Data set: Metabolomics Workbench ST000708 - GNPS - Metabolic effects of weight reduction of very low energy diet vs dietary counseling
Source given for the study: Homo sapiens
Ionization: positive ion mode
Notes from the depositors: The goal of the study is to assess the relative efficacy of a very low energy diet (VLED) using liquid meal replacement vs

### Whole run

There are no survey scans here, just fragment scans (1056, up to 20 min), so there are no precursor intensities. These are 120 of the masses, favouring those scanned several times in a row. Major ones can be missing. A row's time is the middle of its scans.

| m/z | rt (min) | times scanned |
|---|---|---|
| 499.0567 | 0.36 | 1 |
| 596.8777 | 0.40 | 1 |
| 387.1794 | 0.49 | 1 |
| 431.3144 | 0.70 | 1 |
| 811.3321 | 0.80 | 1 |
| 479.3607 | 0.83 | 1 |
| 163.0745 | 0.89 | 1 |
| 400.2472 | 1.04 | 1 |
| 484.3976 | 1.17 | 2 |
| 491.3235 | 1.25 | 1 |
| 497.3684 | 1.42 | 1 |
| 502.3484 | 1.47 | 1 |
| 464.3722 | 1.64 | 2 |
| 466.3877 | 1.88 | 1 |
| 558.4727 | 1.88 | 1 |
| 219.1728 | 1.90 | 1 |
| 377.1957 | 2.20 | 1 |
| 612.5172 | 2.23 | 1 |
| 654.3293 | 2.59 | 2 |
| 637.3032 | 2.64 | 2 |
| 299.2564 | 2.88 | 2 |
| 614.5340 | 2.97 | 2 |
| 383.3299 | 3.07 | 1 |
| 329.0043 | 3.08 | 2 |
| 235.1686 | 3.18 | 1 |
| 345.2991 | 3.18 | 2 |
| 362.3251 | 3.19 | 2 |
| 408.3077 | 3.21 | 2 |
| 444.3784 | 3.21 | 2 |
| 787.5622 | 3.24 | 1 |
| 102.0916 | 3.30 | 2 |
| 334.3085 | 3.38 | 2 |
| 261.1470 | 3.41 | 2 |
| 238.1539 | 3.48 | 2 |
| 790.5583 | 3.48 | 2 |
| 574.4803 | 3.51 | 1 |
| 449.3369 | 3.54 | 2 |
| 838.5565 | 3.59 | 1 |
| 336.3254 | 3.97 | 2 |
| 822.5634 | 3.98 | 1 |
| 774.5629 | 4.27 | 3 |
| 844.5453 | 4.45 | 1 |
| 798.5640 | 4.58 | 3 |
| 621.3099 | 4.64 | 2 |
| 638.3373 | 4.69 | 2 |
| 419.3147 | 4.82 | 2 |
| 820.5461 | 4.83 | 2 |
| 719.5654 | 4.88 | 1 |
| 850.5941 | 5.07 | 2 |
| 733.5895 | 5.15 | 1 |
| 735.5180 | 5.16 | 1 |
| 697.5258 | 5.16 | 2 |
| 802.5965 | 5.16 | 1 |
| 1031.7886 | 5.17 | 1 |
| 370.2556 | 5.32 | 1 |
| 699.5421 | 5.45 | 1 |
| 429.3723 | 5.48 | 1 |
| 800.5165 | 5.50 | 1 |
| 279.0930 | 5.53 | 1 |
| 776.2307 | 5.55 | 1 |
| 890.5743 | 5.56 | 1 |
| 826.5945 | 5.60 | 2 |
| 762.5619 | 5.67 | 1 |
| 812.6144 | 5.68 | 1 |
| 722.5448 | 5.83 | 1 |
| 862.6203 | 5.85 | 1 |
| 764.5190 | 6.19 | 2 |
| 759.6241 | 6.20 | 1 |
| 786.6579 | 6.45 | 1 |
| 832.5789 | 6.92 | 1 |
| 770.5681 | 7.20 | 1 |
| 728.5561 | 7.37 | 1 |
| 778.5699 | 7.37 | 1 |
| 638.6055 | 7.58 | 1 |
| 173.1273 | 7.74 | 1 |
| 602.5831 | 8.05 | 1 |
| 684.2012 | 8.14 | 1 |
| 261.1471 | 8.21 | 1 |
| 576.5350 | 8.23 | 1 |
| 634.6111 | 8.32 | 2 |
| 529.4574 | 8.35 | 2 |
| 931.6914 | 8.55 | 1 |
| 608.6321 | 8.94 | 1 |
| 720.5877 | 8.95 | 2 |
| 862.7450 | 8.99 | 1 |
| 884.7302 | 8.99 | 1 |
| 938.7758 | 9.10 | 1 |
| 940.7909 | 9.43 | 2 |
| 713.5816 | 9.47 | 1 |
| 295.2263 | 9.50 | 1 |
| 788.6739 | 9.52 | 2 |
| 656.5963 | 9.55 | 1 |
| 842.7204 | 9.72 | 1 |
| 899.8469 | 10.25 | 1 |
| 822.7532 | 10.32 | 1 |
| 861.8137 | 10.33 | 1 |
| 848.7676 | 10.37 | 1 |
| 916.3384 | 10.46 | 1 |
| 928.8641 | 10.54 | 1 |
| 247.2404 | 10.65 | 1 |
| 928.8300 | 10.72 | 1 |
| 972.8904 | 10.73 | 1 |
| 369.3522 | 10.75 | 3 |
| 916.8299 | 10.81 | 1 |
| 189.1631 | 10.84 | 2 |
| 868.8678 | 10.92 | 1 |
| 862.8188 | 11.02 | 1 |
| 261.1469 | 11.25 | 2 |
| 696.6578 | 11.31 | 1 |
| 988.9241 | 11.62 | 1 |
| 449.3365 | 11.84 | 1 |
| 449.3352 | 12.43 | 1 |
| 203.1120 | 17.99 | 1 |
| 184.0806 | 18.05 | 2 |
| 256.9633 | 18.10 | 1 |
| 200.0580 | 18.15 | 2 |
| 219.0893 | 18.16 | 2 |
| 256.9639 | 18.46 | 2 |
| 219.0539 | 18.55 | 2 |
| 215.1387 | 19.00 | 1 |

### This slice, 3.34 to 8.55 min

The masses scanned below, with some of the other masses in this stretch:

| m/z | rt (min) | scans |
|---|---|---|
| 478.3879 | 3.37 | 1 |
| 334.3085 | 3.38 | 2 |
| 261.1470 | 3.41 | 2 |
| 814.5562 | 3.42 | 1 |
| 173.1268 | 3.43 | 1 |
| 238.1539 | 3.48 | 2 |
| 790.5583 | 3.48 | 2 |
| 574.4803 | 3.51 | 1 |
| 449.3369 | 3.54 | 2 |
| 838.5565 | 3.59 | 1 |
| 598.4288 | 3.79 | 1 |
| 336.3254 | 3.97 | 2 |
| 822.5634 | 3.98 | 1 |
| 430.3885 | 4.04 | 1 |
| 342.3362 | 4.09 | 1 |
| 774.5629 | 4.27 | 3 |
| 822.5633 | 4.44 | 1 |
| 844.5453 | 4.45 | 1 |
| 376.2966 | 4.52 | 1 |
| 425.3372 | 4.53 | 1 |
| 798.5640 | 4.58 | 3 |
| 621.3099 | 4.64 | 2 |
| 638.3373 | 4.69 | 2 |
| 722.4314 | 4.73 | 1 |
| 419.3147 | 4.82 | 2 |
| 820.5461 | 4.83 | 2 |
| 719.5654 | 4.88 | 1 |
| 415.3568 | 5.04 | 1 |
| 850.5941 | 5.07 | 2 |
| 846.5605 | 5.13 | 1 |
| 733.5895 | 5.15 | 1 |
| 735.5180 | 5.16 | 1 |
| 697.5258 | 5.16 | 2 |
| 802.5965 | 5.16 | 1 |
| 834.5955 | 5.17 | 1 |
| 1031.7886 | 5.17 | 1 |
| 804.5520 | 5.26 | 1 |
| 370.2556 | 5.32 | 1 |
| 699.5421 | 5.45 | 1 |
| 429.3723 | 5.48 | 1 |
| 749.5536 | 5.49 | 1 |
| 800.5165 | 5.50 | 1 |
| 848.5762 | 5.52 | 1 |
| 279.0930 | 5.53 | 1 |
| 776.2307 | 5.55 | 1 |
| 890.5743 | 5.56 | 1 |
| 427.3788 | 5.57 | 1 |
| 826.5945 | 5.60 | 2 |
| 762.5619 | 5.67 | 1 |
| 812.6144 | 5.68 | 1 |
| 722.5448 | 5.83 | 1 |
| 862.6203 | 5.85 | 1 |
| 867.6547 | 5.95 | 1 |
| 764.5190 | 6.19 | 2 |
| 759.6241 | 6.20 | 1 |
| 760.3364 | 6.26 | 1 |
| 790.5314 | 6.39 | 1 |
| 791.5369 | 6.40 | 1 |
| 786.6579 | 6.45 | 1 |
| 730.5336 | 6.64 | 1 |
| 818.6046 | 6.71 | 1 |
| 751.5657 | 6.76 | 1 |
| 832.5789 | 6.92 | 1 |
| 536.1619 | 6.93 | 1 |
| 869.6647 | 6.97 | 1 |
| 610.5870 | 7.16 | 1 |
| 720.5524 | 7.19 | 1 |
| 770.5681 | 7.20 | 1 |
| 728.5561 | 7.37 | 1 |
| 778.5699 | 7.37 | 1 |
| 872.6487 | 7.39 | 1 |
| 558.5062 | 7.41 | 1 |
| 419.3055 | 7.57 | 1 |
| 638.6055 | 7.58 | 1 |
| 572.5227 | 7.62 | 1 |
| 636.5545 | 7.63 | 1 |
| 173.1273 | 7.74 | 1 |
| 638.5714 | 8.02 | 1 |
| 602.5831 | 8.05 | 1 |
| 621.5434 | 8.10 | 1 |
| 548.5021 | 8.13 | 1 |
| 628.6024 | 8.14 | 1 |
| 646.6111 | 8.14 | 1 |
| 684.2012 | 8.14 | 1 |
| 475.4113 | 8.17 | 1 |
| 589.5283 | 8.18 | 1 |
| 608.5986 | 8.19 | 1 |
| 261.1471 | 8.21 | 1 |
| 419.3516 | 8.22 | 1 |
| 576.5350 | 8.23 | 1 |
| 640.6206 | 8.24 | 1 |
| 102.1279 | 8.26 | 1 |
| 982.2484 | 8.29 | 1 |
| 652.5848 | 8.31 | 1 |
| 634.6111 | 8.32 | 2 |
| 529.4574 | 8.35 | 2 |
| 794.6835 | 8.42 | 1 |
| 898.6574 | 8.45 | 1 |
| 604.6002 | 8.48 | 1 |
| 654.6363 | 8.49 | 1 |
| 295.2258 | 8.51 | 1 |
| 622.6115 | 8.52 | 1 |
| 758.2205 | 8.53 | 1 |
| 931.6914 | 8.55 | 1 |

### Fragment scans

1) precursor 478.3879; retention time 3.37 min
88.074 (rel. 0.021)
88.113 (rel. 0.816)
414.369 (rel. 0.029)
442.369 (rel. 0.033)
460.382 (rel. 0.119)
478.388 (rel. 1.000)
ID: Composition C29H52NO4+; not identified further. (p = 0.98).
Peak assignments:
  478.388 C29H52NO4+ (precursor)
  442.369 C29H48NO2+ (loss of 2 H2O)
  88.113 C5H14N+

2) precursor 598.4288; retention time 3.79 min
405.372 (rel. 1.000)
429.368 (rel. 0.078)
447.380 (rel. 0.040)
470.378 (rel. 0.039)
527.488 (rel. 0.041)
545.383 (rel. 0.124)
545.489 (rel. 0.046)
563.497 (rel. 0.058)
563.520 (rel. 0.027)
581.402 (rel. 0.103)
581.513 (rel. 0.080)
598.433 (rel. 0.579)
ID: Ion C33H60NO8+, likely [M+NH4]+ of C33H56O8; structure open. (p = 0.95).
Ranked candidates for C33H56O8 [M+NH4]+:
  CCCCCCCCCCCCCCCCCCCCCc1cc(O)cc(OC2OC(C(=O)O)C(O)C(O)C2O)c1 (in silico) 0.21
  not listed 0.79
Peak assignments:
  598.433 C33H60NO8+ (precursor)
  581.402 C33H57O8+ (loss of NH3)
  545.383 C33H53O6+ (loss of 2 H2O + NH3)
  405.372 C27H49O2+

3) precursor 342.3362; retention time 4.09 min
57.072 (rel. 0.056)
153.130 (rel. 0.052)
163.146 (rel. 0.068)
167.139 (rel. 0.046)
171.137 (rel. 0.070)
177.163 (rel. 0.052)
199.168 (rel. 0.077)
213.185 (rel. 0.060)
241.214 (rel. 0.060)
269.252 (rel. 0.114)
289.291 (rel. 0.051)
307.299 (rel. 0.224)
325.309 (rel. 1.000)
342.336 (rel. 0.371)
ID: Composition C21H44NO2+; not identified further. (p = 0.99).
Ranked candidates for C21H40O2 [M+NH4]+:
  10-[(1R,2S)-2-octylcyclopropyl]decanoic acid, CCCCCCCCC1CC1CCCCCCCCCC(=O)O 0.10
  not listed 0.90
Peak assignments:
  342.336 C21H44NO2+ (precursor)
  325.309 C21H41O2+ (loss of NH3)
  307.299 C21H39O+ (loss of H2O + NH3)
  241.214 C15H29O2+
  213.185 C13H25O2+
  199.168 C12H23O2+
  177.163 C13H21+
  171.137 C10H19O2+

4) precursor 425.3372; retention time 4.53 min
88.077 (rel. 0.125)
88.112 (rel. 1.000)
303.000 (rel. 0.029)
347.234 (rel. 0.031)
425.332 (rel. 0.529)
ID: By mass alone: 88.112 C5H14N+. Candidate ion formulas, none certain: C24H45N2O4+ 0.11. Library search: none.

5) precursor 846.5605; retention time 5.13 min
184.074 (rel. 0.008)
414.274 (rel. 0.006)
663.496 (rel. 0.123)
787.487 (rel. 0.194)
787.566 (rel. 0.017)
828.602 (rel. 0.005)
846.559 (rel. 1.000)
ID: Lipid PC 38:5;O (C46H82NO9P, [M+Na]+); chains and positions are not fixed. (p = 0.93).
Peak assignments:
  846.559 C46H82NNaO9P+ (precursor)
  787.487 C43H73NaO9P+ (loss of C3H9N)

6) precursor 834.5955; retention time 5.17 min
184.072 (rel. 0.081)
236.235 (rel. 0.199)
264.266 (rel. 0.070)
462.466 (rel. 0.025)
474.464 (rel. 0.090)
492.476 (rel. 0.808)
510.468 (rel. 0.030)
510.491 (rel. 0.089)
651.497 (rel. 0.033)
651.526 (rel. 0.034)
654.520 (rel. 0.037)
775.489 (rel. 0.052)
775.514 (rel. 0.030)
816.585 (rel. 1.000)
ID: Tentative: Hex2Cer 32:1;O2 (C44H83NO13, [M+H]+).
Peak assignments:
  816.585 C44H82NO12+ (loss of H2O)
  474.464 C32H60NO+

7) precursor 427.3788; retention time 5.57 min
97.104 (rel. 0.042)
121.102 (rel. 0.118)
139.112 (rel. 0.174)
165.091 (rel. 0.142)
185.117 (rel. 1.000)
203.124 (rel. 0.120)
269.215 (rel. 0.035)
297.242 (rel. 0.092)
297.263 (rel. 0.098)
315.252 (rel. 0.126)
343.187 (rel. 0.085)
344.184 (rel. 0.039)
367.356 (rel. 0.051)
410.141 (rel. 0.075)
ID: Ion C26H51O4+, likely [M+H]+ of C26H50O4; structure open. (p = 0.95). Class: Fatty Acyls.
Peak assignments:
  367.356 C24H47O2+ (loss of C2H4O2)
  315.252 C18H35O4+
  297.242 C18H33O3+
  185.117 C10H17O3+
  165.091 C10H13O2+
  139.112 C9H15O+
  121.102 C9H13+

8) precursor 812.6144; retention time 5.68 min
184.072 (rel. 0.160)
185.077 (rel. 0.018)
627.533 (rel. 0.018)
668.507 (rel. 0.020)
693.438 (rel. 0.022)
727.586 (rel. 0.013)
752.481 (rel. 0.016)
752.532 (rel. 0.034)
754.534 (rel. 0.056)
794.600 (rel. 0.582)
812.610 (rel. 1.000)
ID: Tentatively the lipid PC 38:3 (C46H86NO8P, [M+H]+). This spectrum alone may not be enough to confirm it. (p = 0.54).
Peak assignments:
  812.610 C46H87NO8P+ (precursor)
  794.600 C46H85NO7P+ (loss of H2O)
  754.534 C42H77NO8P+ (loss of C4H10)
  184.072 C5H15NO4P+

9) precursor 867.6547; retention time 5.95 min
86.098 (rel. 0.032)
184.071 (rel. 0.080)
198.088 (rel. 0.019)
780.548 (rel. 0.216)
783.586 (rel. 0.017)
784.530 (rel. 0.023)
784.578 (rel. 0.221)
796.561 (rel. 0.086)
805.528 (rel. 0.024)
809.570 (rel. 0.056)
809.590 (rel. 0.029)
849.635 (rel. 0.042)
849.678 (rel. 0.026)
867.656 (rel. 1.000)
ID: Best ion formula, uncertain: C49H92N2O8P+.
Peak assignments:
  867.656 C49H92N2O8P+ (precursor)
  809.590 C46H84NO8P+•
  784.578 C48H81O6P+•
  783.586 C45H84O8P+ (loss of C4H8N2)
  780.548 C44H79NO8P+ (loss of C5H13N)
  198.088 C6H17NO4P+

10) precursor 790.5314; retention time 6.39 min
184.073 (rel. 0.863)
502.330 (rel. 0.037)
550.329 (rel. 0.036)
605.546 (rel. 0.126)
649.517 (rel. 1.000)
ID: Best ion formula, uncertain: C45H77NO8P+. (p = 0.85). Class: Glycerophospholipids.
Peak assignments:
  649.517 C43H69O4+
  605.546 C39H73O4+
  184.073 C5H15NO4P+

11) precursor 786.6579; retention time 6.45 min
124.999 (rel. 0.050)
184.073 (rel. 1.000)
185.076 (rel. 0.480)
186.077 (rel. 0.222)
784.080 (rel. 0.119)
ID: Best ion formula, uncertain: C45H90N2O6P+. The selected precursor is its M+1 isotope peak. (p = 0.52)

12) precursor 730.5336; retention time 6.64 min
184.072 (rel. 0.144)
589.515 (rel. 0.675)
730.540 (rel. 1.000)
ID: Composition C40H77NO8P+; not identified further. (p = 0.98). Class: Glycerophospholipids.
Peak assignments:
  730.540 C40H77NO8P+ (precursor)
  589.515 C38H69O4+
  184.072 C5H15NO4P+

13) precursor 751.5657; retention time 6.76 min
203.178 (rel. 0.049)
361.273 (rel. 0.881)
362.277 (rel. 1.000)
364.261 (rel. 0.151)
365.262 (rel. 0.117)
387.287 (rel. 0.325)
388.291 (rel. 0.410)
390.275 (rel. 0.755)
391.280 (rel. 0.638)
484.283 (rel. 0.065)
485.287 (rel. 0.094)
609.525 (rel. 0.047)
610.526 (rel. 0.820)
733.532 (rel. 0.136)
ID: Best ion formula, uncertain: C40H81NO9P+. The selected precursor is its M+1 isotope peak.

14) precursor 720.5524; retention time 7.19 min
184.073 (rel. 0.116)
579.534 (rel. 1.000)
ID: Composition C39H79NO8P+; not identified further. (p = 1.00). Class: Glycerophospholipids.
Peak assignments:
  579.534 C37H71O4+
  184.073 C5H15NO4P+

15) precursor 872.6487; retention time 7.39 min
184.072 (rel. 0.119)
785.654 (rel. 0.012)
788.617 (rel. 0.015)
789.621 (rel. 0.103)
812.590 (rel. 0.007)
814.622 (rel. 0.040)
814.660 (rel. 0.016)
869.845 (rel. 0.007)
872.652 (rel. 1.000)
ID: [M+H]+ of PC O-44:8, C52H90NO7P (rule-based lipid annotation). Only the total of carbons and double bonds is known.
Peak assignments:
  872.652 C52H91NO7P+ (precursor)
  814.660 C51H91O5P+•
  814.622 C50H87O6P+•
  812.590 C49H83NO6P+ (loss of C3H8O)
  785.654 C50H90O4P+ (loss of C2HNO3)
  184.072 C5H15NO4P+

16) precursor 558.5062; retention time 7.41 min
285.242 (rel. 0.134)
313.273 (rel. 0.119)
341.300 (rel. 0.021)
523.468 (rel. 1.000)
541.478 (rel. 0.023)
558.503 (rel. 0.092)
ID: Best ion formula, uncertain: C33H68NO5+.
Peak assignments:
  558.503 C33H68NO5+ (precursor)
  523.468 C33H63O4+ (loss of H2O + NH3)
  313.273 C19H37O3+
  285.242 C17H33O3+

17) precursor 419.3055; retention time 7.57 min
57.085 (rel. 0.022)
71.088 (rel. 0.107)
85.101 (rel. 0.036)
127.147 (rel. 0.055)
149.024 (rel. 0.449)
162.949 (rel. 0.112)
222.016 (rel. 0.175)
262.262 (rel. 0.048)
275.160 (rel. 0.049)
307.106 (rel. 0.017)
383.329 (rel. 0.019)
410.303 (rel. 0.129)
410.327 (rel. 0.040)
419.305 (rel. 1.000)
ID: By mass alone: 127.147 C9H19+, 85.101 C6H13+. No formula scored well. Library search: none.

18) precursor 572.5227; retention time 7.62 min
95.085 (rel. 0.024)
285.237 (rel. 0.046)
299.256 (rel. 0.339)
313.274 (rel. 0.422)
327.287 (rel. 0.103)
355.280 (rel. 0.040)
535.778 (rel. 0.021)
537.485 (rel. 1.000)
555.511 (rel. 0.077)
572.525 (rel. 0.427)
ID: diacylglycerol; DG 15:0_16:0; C34H66O5; [M+NH4]+. Branching and the place of the chain on the backbone are not determined.
Peak assignments:
  572.525 C34H70NO5+ (precursor)
  537.485 C34H65O4+ (loss of H2O + NH3)
  327.287 C20H39O3+
  313.274 C19H37O3+
  299.256 C18H35O3+

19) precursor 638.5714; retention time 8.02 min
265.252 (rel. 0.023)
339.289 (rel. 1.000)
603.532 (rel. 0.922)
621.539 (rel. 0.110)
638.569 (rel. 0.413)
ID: DG 18:1_18:1, C39H72O5, [M+NH4]+; diacylglycerol by its class-specific fragments. Double-bond positions are not determined.
Peak assignments:
  638.569 C39H76NO5+ (precursor)
  603.532 C39H71O4+ (loss of H2O + NH3)
  339.289 C21H39O3+

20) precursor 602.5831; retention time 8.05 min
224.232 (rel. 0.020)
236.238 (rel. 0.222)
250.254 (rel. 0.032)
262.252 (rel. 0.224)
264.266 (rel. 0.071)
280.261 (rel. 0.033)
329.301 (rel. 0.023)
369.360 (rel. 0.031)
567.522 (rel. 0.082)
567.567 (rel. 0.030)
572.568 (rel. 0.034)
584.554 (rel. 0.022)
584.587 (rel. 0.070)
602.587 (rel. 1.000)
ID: Best ion formula, uncertain: C40H76NO2+. A better scan would help confirm this.

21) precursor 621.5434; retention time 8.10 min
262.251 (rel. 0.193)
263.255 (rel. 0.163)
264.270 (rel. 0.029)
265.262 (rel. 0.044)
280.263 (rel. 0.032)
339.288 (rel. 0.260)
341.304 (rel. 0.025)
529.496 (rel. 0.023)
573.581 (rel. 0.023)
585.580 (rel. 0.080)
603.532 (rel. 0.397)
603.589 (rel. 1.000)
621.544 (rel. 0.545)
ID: Elutes with scan 19, and the two masses fit one molecule, C39H72O5, as [M+NH4]+ there and [M+H]+ here. So this ion is probably C39H73O5+.

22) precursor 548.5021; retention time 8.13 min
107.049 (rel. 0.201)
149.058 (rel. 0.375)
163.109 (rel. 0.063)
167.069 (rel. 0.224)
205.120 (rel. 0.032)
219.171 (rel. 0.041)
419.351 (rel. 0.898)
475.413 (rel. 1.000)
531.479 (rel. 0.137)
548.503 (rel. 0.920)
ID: Likely Irganox 1076, CCCCCCCCCCCCCCCCCCOC(=O)CCc1cc(C(C)(C)C)c(O)c(C(C)(C)C)c1 or a close isomer (C35H62O3, [M+NH4]+). (p = 0.87). Class: Fatty Acyls.
Ranked candidates for C35H62O3 [M+NH4]+:
  Irganox 1076, CCCCCCCCCCCCCCCCCCOC(=O)CCc1cc(C(C)(C)C)c(O)c(C(C)(C)C)c1 0.39
  octadecyl 3-(2,3-ditert-butyl-4-hydroxyphenyl)propanoate, CCCCCCCCCCCCCCCCCCOC(=O)CCc1ccc(O)c(C(C)(C)C)c1C(C)(C)C 0.03
  not listed 0.58
Peak assignments:
  548.503 C35H66NO3+ (precursor)
  531.479 C35H63O3+ (loss of NH3)
  475.413 C31H55O3+ (loss of C4H11N)
  419.351 C27H47O3+
  107.049 C7H7O+

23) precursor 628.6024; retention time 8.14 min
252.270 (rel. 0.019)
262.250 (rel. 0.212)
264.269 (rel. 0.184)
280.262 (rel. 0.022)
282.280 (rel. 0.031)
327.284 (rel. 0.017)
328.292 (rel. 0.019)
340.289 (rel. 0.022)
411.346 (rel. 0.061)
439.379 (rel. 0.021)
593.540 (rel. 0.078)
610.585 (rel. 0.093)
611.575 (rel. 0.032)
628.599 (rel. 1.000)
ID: Composition C42H78NO2+; not identified further. A better scan would help confirm this.

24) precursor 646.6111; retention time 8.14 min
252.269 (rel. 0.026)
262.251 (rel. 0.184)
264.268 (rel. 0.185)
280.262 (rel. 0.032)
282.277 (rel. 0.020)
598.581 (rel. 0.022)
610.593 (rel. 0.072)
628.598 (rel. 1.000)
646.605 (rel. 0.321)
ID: Composition C42H80NO3+; not identified further. (p = 0.99). Class: Sphingolipids.
Peak assignments:
  646.605 C42H80NO3+ (precursor)
  628.598 C42H78NO2+ (loss of H2O)
  610.593 C42H76NO+ (loss of 2 H2O)
  264.268 C18H34N+
  262.251 C18H32N+

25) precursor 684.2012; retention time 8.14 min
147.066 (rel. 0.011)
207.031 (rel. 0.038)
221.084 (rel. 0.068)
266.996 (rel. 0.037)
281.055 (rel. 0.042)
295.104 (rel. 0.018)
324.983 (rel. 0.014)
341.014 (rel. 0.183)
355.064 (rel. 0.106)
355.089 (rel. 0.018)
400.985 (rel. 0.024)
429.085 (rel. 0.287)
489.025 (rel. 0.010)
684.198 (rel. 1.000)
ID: Likely siloxane background ion. (p = 0.95)

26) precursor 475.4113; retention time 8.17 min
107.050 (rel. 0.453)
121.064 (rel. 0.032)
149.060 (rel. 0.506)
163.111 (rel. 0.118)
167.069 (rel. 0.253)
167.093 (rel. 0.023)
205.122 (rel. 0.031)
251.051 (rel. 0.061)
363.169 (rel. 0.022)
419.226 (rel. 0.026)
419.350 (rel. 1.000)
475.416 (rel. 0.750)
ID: Tentatively octadecyl 3-(3-tert-butyl-4-hydroxyphenyl)propanoate, CCCCCCCCCCCCCCCCCCOC(=O)CCc1ccc(O)c(C(C)(C)C)c1 or a related isomer (C31H54O3, [M+H]+). (p = 0.58). Class: Fatty Acyls.
Peak assignments:
  475.416 C31H55O3+ (precursor)
  419.350 C27H47O3+ (loss of C4H8)
  167.069 C9H11O3+
  163.111 C11H15O+
  149.060 C9H9O2+
  107.050 C7H7O+

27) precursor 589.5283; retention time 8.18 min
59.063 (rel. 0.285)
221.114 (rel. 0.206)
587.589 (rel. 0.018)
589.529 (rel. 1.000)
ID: Composition C37H69N2O3+; not identified further. Another ion of the same compound would help confirm this.

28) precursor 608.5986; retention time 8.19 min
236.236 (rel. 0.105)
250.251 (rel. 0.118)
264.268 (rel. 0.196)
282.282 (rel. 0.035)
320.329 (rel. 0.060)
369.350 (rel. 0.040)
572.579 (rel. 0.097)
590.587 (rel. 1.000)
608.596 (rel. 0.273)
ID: Tentatively the lipid Cer 39:1;O2 (C39H77NO3, [M+H]+). (p = 0.60).
Peak assignments:
  608.596 C39H78NO3+ (precursor)
  590.587 C39H76NO2+ (loss of H2O)
  320.329 C22H42N+
  264.268 C18H34N+
  250.251 C17H32N+
  236.236 C16H30N+

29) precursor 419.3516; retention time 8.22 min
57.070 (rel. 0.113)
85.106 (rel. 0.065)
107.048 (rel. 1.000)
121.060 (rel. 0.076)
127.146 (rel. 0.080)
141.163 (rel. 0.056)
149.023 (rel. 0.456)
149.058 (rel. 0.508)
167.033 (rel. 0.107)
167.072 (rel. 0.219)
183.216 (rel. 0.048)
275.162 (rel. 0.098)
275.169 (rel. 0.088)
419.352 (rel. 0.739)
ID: Best ion formula, uncertain: C27H47O3+. May be an in-source fragment.

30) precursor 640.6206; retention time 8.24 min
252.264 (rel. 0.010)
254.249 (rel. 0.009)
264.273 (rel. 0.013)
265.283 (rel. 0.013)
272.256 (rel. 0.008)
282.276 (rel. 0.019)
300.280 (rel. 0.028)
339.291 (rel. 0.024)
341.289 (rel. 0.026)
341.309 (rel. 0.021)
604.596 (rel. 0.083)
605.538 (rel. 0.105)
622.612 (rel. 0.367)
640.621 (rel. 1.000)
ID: Tentatively the lipid Cer 40:0;O3 (C40H81NO4, [M+H]+). A better scan would help confirm this. (p = 0.64).
Peak assignments:
  640.621 C40H82NO4+ (precursor)
  622.612 C40H80NO3+ (loss of H2O)

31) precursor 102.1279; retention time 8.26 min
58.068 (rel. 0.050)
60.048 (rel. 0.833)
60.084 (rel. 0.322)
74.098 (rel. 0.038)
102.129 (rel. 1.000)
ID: Best ion formula, uncertain: C6H16N+.

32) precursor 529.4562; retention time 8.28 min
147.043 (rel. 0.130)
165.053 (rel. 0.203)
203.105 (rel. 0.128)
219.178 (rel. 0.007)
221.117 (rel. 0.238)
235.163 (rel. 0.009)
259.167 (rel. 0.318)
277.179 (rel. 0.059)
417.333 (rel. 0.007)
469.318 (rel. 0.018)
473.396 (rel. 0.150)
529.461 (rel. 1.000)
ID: Tentatively CCCCCCCCCCCCCCCCCCOC(=O)C=Cc1cc(C(C)(C)C)c(O)c(C(C)(C)C)c1 or a related isomer (C35H60O3, [M+H]+). (p = 0.67).
Peak assignments:
  529.461 C35H61O3+ (precursor)
  473.396 C31H53O3+ (loss of C4H8)
  277.179 C17H25O3+
  259.167 C17H23O2+
  221.117 C13H17O3+
  203.105 C13H15O2+
  165.053 C9H9O3+
  147.043 C9H7O2+

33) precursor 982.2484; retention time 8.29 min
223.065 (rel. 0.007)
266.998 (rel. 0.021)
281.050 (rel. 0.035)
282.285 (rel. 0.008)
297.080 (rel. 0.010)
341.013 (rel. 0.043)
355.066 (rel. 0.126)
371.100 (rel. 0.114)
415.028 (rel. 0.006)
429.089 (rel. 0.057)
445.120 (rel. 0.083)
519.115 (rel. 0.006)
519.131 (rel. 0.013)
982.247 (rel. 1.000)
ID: Likely siloxane background ion. (p = 0.95)

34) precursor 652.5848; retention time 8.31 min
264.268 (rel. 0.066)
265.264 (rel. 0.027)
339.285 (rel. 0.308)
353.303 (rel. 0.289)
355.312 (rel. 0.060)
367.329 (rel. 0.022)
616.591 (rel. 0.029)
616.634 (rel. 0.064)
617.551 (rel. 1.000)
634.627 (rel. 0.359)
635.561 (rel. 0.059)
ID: Ion C40H78NO5+, likely [M+NH4]+ of C40H74O5; structure open. (p = 0.92). Class: Glycerolipids. A better scan would help confirm this.
Peak assignments:
  635.561 C40H75O5+ (loss of NH3)
  617.551 C40H73O4+ (loss of H2O + NH3)
  353.303 C22H41O3+
  264.268 C18H34N+

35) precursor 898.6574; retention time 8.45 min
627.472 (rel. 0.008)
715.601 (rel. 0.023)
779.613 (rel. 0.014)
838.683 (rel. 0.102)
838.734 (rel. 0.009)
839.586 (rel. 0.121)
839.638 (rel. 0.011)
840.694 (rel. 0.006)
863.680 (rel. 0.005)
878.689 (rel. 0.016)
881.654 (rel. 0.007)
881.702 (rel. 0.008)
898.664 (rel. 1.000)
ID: Ion C52H94NNaO7P+, likely [M+Na]+ of C52H94NO7P; structure open. A better scan would help confirm this. (p = 0.72).
Peak assignments:
  898.664 C52H94NNaO7P+ (precursor)
  839.586 C49H85NaO7P+ (loss of C3H9N)

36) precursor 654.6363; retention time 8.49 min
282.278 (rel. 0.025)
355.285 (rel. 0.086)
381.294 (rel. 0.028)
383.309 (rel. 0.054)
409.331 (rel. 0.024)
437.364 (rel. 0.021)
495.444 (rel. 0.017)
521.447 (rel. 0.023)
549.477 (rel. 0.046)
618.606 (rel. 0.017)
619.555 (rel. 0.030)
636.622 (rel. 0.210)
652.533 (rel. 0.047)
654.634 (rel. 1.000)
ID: Best ion formula, uncertain: C41H84NO4+. A better scan would help confirm this.

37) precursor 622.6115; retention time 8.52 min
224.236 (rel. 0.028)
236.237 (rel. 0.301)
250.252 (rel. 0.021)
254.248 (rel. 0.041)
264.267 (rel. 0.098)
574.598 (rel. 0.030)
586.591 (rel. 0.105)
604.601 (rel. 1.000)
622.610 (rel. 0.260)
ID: Tentatively the lipid Cer 40:1;O2 (C40H79NO3, [M+H]+). (p = 0.56).
Peak assignments:
  622.610 C40H80NO3+ (precursor)
  604.601 C40H78NO2+ (loss of H2O)
  586.591 C40H76NO+ (loss of 2 H2O)
  264.267 C18H34N+
  254.248 C16H32NO+
  236.237 C16H30N+

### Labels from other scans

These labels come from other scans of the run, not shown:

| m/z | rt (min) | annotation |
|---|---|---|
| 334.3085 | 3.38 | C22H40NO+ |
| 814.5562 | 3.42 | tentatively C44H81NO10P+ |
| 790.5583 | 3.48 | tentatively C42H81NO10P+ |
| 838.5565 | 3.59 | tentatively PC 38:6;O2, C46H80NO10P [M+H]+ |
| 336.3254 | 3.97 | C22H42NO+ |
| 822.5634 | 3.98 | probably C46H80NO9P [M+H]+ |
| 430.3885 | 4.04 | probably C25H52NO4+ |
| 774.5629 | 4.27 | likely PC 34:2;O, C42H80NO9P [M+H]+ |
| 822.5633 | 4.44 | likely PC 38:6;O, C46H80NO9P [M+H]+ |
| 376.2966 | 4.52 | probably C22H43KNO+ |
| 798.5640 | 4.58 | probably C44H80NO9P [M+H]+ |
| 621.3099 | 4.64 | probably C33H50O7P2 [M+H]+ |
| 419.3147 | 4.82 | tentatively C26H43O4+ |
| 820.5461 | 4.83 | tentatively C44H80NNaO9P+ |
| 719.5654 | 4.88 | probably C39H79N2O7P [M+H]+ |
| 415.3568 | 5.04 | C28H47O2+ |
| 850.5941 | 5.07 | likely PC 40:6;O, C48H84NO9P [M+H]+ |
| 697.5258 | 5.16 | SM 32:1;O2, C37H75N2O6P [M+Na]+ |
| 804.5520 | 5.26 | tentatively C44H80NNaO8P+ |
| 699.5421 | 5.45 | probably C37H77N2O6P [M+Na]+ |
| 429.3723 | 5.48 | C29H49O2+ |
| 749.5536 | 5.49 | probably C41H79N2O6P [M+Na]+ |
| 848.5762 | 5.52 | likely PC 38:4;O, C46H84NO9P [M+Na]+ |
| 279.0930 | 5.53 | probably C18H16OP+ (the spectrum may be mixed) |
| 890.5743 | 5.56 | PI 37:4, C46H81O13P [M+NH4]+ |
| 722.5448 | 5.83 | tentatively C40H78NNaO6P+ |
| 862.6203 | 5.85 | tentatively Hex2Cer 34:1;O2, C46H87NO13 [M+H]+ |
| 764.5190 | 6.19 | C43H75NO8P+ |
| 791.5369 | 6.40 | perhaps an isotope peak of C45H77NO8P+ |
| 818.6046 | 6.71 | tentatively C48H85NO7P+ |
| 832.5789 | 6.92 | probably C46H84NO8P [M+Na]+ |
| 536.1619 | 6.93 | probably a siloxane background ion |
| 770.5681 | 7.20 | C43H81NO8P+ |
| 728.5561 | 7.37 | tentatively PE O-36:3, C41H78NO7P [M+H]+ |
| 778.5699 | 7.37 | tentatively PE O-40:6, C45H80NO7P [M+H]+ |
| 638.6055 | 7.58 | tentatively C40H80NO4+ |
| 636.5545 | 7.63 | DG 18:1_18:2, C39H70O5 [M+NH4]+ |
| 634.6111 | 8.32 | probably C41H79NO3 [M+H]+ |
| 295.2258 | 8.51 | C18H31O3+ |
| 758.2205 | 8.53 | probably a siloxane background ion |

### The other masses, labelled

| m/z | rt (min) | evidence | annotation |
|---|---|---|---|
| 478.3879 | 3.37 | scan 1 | C29H52NO4+ |
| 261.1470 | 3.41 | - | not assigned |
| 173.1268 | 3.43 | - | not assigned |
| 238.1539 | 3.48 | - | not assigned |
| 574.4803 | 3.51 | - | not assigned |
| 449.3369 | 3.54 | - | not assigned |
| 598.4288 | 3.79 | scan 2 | probably C33H56O8 [M+NH4]+ |
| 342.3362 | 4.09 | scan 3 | C21H44NO2+ |
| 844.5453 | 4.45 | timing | probably [M+Na]+ of the molecule that gives 822.5633 (likely PC 38:6;O) |
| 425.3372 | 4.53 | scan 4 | not assigned |
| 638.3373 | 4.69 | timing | probably [M+NH4]+ of the molecule that gives 621.3099 (C33H50O7P2) |
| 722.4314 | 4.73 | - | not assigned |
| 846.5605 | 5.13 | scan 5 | PC 38:5;O, C46H82NO9P [M+Na]+ |
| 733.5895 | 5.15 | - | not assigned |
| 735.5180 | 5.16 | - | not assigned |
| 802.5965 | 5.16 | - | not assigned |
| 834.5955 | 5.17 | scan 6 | tentatively Hex2Cer 32:1;O2 or an isomer, C44H83NO13 [M+H]+ |
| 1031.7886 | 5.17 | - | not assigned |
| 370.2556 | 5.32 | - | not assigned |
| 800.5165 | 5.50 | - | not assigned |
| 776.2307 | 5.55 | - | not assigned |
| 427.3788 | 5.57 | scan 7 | probably C26H50O4 [M+H]+ |
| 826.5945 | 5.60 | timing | probably [M+H]+ of the molecule that gives 848.5762 (likely PC 38:4;O) |
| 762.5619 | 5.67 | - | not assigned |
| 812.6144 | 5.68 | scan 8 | tentatively PC 38:3, C46H86NO8P [M+H]+ |
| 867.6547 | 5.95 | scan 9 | tentatively C49H92N2O8P+ |
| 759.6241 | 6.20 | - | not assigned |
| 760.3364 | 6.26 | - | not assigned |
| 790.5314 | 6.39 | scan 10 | tentatively C45H77NO8P+ |
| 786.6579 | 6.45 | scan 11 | perhaps an isotope peak of C45H90N2O6P+ |
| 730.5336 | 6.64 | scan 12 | C40H77NO8P+ |
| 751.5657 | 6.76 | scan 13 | perhaps an isotope peak of C40H81NO9P+ |
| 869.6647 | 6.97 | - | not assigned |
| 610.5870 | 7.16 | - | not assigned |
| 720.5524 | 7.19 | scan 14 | C39H79NO8P+ |
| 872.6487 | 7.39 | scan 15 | PC O-44:8, C52H90NO7P [M+H]+ |
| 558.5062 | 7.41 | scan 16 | tentatively C33H68NO5+ |
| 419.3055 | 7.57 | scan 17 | not assigned |
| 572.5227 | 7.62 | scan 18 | DG 15:0_16:0, C34H66O5 [M+NH4]+ |
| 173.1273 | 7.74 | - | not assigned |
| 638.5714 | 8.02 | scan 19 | DG 18:1_18:1, C39H72O5 [M+NH4]+ |
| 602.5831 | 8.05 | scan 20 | tentatively C40H76NO2+ |
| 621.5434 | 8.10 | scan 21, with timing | probably [M+H]+ of the molecule that gives 638.5714 (DG 18:1_18:1) |
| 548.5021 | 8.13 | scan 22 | likely Irganox 1076 or an isomer, C35H62O3 [M+NH4]+, usually a lab contaminant |
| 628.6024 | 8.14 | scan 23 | probably C42H78NO2+ |
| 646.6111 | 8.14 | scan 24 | C42H80NO3+ |
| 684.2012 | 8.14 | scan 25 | probably a siloxane background ion |
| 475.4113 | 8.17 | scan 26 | tentatively octadecyl 3-(3-tert-butyl-4-hydroxyphenyl)propanoate or an isomer, C31H54O3 [M+H]+, usually a lab contaminant |
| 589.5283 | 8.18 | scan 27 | probably C37H69N2O3+ |
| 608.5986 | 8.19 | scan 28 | tentatively Cer 39:1;O2, C39H77NO3 [M+H]+ |
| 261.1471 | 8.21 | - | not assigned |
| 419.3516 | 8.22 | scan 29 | tentatively C27H47O3+ |
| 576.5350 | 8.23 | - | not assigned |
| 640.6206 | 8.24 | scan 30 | tentatively Cer 40:0;O3, C40H81NO4 [M+H]+ |
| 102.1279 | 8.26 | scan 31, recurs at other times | tentatively C6H16N+ (perhaps background, or a peak's tail) |
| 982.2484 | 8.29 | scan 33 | probably a siloxane background ion |
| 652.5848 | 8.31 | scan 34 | probably C40H74O5 [M+NH4]+ |
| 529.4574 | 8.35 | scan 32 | tentatively CCCCCCCCCCCCCCCCCCOC(=O)C=Cc1cc(C(C)(C)C)c(O)c(C(C)(C)C)c1 or an isomer, C35H60O3 [M+H]+, usually a lab contaminant |
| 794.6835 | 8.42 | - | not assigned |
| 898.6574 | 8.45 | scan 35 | probably C52H94NO7P [M+Na]+ |
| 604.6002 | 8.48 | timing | probably [M+H-H2O]+ of the molecule that gives 622.6115 (tentatively Cer 40:1;O2) |
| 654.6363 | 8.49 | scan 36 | tentatively C41H84NO4+ |
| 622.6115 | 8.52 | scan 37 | tentatively Cer 40:1;O2, C40H79NO3 [M+H]+ |
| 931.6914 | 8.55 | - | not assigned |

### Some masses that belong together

- At 4.44 min, 2 masses probably come from one molecule, likely PC 38:6;O (C46H80NO9P): 822.5633 [M+H]+ and 844.5453 [M+Na]+.
- At 4.64 min, 2 masses probably come from one molecule, C33H50O7P2: 621.3099 [M+H]+ and 638.3373 [M+NH4]+.
- At 5.52 min, 2 masses probably come from one molecule, likely PC 38:4;O (C46H84NO9P): 848.5762 [M+Na]+ and 826.5945 [M+H]+.
- At 8.02 min, 2 masses probably come from one molecule, DG 18:1_18:1 (C39H72O5): 638.5714 [M+NH4]+ and 621.5434 [M+H]+.
- At 8.52 min, 2 masses probably come from one molecule, tentatively Cer 40:1;O2 (C40H79NO3): 622.6115 [M+H]+ and 604.6002 [M+H-H2O]+.